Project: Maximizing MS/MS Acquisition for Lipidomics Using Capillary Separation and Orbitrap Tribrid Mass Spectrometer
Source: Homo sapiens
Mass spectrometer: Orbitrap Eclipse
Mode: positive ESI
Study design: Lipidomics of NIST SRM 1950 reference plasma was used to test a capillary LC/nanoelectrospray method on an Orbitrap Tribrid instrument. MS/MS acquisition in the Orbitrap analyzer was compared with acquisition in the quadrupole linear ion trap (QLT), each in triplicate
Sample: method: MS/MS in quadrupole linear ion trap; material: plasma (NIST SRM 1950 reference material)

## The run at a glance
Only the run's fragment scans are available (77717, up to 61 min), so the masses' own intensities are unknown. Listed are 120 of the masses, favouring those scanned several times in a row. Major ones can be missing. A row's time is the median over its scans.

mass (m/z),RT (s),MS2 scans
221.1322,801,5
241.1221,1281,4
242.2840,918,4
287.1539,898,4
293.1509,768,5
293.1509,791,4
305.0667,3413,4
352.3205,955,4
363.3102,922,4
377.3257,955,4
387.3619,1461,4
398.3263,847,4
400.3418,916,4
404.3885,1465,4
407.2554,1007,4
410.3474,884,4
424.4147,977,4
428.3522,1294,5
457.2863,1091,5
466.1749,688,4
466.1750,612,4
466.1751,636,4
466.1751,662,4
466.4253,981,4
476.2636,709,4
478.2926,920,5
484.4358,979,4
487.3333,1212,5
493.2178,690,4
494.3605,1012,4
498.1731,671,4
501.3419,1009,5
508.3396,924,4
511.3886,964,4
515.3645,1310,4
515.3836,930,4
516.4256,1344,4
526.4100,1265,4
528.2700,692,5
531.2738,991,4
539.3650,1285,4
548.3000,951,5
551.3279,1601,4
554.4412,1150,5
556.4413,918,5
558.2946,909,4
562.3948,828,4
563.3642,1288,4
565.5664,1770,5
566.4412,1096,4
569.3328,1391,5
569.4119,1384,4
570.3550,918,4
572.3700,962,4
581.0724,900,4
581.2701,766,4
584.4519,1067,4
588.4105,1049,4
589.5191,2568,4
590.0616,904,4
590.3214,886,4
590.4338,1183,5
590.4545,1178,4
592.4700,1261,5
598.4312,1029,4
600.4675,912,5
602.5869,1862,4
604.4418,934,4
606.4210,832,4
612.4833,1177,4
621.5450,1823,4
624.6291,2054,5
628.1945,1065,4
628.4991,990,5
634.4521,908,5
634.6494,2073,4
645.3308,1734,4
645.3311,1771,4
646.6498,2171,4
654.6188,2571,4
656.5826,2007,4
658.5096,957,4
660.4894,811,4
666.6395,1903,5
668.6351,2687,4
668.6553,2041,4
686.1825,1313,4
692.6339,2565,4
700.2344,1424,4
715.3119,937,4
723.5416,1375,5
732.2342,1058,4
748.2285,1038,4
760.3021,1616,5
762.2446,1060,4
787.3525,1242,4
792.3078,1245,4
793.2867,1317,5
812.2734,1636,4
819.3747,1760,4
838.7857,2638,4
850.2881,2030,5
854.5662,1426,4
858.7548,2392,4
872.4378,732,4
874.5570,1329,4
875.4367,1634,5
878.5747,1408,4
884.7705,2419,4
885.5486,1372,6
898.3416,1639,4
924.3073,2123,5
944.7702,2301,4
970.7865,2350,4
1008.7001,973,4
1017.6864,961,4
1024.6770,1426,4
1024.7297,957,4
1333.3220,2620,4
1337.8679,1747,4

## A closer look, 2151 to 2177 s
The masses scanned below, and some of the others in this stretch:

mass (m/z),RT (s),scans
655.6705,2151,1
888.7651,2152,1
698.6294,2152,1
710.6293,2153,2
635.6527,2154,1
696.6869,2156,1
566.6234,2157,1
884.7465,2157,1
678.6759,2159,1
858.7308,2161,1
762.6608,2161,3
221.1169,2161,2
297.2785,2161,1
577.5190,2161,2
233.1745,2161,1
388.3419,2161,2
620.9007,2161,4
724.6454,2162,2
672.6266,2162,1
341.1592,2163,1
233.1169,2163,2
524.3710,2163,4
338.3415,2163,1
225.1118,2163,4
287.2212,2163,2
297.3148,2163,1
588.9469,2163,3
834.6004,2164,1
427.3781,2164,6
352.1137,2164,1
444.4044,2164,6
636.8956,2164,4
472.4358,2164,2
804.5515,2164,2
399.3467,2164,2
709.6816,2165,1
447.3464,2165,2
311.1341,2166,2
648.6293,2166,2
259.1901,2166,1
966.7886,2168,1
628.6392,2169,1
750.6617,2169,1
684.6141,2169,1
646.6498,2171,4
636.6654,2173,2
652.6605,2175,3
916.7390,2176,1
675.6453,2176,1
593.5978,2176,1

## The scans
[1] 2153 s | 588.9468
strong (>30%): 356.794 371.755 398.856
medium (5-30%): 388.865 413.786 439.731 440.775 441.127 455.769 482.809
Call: Reads as inorganic or metal-containing ion. Estimated probability 0.65.

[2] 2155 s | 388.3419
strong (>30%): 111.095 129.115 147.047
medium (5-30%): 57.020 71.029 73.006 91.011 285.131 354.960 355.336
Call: Best ion formula, uncertain: C22H46NO4+. Much of the strong signal is not assigned to this ion.

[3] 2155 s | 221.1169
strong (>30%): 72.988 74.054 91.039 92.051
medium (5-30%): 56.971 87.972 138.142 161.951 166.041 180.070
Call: No confident formula. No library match.

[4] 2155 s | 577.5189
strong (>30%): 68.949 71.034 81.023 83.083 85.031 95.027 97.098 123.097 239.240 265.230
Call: No confident formula. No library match.

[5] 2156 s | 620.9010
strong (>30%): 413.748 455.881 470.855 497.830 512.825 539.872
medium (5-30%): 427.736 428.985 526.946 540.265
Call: Reads as inorganic or metal-containing ion. Estimated probability 0.65.

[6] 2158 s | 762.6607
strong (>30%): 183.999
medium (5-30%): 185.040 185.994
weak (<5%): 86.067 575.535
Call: Best ion formula, uncertain: C47H88NO6+.
Assigned peaks: 183.999 = C7H4O6+•

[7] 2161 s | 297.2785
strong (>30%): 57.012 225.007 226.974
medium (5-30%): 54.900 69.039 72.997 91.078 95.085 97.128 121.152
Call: No confident formula. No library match.

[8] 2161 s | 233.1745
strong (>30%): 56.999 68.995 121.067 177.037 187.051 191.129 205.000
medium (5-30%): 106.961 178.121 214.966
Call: No confident formula. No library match.

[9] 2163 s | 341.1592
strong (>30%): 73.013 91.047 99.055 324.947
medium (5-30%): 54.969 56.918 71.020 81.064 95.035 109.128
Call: No confident formula. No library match.

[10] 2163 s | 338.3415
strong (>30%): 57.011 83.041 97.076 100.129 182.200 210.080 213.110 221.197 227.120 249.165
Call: No confident formula. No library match.

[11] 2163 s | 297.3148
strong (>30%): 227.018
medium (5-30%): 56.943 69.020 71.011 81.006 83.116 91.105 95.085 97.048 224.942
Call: No confident formula. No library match.

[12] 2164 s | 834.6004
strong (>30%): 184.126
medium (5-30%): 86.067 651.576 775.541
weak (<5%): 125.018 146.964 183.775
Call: Best ion formula, uncertain: C48H85NO8P+.

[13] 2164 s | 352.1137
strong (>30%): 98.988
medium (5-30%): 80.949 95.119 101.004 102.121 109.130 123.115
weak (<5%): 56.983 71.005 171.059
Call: Formula candidates: C16H19FN3O3S+ 0.65. Top candidate: [M+H]+ of C16H18FN3O3S. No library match.

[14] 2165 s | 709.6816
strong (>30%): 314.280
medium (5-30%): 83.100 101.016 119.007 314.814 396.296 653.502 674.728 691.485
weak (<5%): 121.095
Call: Best ion formula, uncertain: C44H89N2O4+. Estimated probability 0.54.

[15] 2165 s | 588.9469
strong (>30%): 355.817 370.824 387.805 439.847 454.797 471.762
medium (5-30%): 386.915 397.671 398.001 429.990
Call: Reads as inorganic or metal-containing ion. Estimated probability 0.65.

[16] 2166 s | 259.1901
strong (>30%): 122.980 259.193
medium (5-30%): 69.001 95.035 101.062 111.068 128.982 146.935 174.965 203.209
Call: No confident formula. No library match.

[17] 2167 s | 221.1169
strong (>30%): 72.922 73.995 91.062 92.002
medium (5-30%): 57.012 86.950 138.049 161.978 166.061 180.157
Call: No confident formula. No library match.

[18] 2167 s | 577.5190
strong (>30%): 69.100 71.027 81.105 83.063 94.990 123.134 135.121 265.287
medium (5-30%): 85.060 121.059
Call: Best ion formula, uncertain: C37H69O4+.

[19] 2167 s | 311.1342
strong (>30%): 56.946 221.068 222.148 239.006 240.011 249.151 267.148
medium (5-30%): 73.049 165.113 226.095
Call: Reads as siloxane background ion. This scan alone may not settle the call. Estimated probability 0.93.

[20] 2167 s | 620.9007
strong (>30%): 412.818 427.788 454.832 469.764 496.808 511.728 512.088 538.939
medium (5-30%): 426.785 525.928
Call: Reads as inorganic or metal-containing ion. Estimated probability 0.65.

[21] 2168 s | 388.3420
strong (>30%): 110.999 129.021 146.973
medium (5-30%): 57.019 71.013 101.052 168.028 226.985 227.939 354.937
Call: Best ion formula, uncertain: C22H46NO4+. Much of the strong signal is not assigned to this ion.

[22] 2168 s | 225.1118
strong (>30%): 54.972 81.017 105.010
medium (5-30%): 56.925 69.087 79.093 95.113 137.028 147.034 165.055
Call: Ion formula C12H17O4+; adduct and structure open. This scan alone may not settle the call.

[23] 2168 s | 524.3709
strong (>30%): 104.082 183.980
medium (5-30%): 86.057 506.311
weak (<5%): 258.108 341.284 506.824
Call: Best ion formula, uncertain: C26H55NO7P+.

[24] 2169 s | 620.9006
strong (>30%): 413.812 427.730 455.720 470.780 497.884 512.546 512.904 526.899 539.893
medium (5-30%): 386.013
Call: Reads as inorganic or metal-containing ion. Estimated probability 0.65.

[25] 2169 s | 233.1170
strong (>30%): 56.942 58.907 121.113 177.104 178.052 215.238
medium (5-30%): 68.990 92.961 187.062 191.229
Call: No confident formula. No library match.

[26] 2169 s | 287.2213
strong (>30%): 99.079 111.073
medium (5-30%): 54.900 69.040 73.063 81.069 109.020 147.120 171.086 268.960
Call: No confident formula. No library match.

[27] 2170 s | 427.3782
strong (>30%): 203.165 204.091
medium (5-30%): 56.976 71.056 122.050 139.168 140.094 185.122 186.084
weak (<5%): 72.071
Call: Ion formula C26H51O4+; adduct and structure open. This scan alone may not settle the call. Much of the strong signal is not assigned to this ion.

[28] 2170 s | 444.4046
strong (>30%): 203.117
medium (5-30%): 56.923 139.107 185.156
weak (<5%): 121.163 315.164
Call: Ion formula C26H54NO4+; adduct and structure open. This scan alone may not settle the call.

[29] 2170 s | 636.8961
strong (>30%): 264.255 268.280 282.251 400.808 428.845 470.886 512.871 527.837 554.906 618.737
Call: Reads as inorganic or metal-containing ion. Estimated probability 0.65.

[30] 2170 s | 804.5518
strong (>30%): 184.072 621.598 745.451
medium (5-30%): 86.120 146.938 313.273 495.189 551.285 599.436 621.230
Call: Ion formula C44H80NNaO8P+; adduct and structure open. This scan alone may not settle the call.

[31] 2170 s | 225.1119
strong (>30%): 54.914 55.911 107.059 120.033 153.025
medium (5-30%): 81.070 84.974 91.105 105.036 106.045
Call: Ion formula C12H17O4+; adduct and structure open. This scan alone may not settle the call. Much of the strong signal is not assigned to this ion.

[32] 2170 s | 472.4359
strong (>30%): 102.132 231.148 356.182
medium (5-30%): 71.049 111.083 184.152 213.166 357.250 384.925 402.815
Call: No confident formula. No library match.

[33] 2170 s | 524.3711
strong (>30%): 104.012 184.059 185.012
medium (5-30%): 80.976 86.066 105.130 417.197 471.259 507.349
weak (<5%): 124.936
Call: Best ion formula, uncertain: C26H55NO7P+. Estimated probability 0.54.
Assigned peaks: 184.059 = C8H10NO4+

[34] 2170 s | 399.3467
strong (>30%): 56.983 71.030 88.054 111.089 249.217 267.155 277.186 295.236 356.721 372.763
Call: Best ion formula, uncertain: C24H47O4+. Much of the strong signal is not assigned to this ion.

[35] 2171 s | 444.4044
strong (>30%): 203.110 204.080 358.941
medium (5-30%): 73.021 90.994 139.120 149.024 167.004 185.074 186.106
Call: Best ion formula, uncertain: C26H54NO4+. Much of the strong signal is not assigned to this ion.

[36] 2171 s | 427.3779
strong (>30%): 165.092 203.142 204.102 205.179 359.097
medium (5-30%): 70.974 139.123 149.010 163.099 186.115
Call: Ion formula C26H51O4+; adduct and structure open. This scan alone may not settle the call. Much of the strong signal is not assigned to this ion.

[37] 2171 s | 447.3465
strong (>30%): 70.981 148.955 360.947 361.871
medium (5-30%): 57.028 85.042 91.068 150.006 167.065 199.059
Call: Best ion formula, uncertain: C28H47O4+. Much of the strong signal is not assigned to this ion.

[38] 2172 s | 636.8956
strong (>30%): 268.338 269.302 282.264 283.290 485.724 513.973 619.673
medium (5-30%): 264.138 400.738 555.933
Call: Reads as inorganic or metal-containing ion. Estimated probability 0.65.

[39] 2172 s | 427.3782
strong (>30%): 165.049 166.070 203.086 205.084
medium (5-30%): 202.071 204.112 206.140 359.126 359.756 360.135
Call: Ion formula C26H51O4+; adduct and structure open. This scan alone may not settle the call. Much of the strong signal is not assigned to this ion.

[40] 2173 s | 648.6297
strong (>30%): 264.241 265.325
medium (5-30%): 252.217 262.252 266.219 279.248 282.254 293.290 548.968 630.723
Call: Best ion formula, uncertain: C42H82NO3+. This scan alone may not settle the call. Much of the strong signal is not assigned to this ion.

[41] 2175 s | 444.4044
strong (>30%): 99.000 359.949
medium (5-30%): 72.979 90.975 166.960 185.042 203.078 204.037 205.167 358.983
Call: Best ion formula, uncertain: C26H54NO4+. Much of the strong signal is not assigned to this ion.

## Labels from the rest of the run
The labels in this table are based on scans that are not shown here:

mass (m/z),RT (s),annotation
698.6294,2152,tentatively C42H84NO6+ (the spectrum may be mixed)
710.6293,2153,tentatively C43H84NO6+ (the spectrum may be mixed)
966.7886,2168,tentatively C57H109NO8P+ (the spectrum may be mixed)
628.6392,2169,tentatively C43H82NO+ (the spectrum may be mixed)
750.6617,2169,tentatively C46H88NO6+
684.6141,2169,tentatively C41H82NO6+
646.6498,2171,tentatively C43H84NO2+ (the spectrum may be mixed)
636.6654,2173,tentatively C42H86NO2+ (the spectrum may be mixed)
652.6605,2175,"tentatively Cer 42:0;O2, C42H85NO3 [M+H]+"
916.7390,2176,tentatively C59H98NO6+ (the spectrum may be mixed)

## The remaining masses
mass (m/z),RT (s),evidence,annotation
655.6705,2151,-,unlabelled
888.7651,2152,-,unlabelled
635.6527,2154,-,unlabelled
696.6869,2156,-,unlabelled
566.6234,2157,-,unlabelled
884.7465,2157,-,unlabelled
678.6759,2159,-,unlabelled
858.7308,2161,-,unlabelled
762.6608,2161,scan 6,tentatively C47H88NO6+
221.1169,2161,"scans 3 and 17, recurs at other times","unlabelled (perhaps background, or a peak's tail)"
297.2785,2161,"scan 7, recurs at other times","unlabelled (perhaps background, or a peak's tail)"
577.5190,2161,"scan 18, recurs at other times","tentatively C37H69O4+ (perhaps background, or a peak's tail)"
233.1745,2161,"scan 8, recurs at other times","unlabelled (perhaps background, or a peak's tail)"
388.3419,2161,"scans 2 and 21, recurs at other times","tentatively C22H46NO4+ (the spectrum may be mixed) (perhaps background, or a peak's tail)"
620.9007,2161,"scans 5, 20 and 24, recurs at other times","probably an inorganic or metal-containing ion (perhaps background, or a peak's tail)"
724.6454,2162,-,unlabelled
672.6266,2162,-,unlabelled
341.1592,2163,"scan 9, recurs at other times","unlabelled (perhaps background, or a peak's tail)"
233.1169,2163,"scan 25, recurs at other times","unlabelled (perhaps background, or a peak's tail)"
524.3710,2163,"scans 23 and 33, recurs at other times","tentatively C26H55NO7P+ (perhaps background, or a peak's tail)"
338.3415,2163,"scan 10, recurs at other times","unlabelled (perhaps background, or a peak's tail)"
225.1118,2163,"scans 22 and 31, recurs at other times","probably C12H17O4+ (perhaps background, or a peak's tail)"
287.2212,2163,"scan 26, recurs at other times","unlabelled (perhaps background, or a peak's tail)"
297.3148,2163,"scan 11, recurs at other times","unlabelled (perhaps background, or a peak's tail)"
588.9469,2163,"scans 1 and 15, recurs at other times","probably an inorganic or metal-containing ion (perhaps background, or a peak's tail)"
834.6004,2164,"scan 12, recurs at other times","tentatively C48H85NO8P+ (perhaps background, or a peak's tail)"
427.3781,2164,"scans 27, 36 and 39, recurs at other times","probably C26H51O4+ (the spectrum may be mixed) (perhaps background, or a peak's tail)"
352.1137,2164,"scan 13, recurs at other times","unlabelled (perhaps background, or a peak's tail)"
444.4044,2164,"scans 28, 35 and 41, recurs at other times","probably C26H54NO4+ (perhaps background, or a peak's tail)"
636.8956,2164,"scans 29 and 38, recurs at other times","probably an inorganic or metal-containing ion (perhaps background, or a peak's tail)"
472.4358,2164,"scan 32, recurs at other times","unlabelled (perhaps background, or a peak's tail)"
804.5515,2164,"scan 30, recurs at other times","probably C44H80NNaO8P+ (perhaps background, or a peak's tail)"
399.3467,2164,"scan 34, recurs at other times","tentatively C24H47O4+ (the spectrum may be mixed) (perhaps background, or a peak's tail)"
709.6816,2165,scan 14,tentatively C44H89N2O4+
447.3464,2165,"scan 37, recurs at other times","tentatively C28H47O4+ (the spectrum may be mixed) (perhaps background, or a peak's tail)"
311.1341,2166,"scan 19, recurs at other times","probably a siloxane background ion (perhaps background, or a peak's tail)"
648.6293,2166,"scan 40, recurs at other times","tentatively C42H82NO3+ (the spectrum may be mixed) (perhaps background, or a peak's tail)"
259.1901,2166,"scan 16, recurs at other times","unlabelled (perhaps background, or a peak's tail)"
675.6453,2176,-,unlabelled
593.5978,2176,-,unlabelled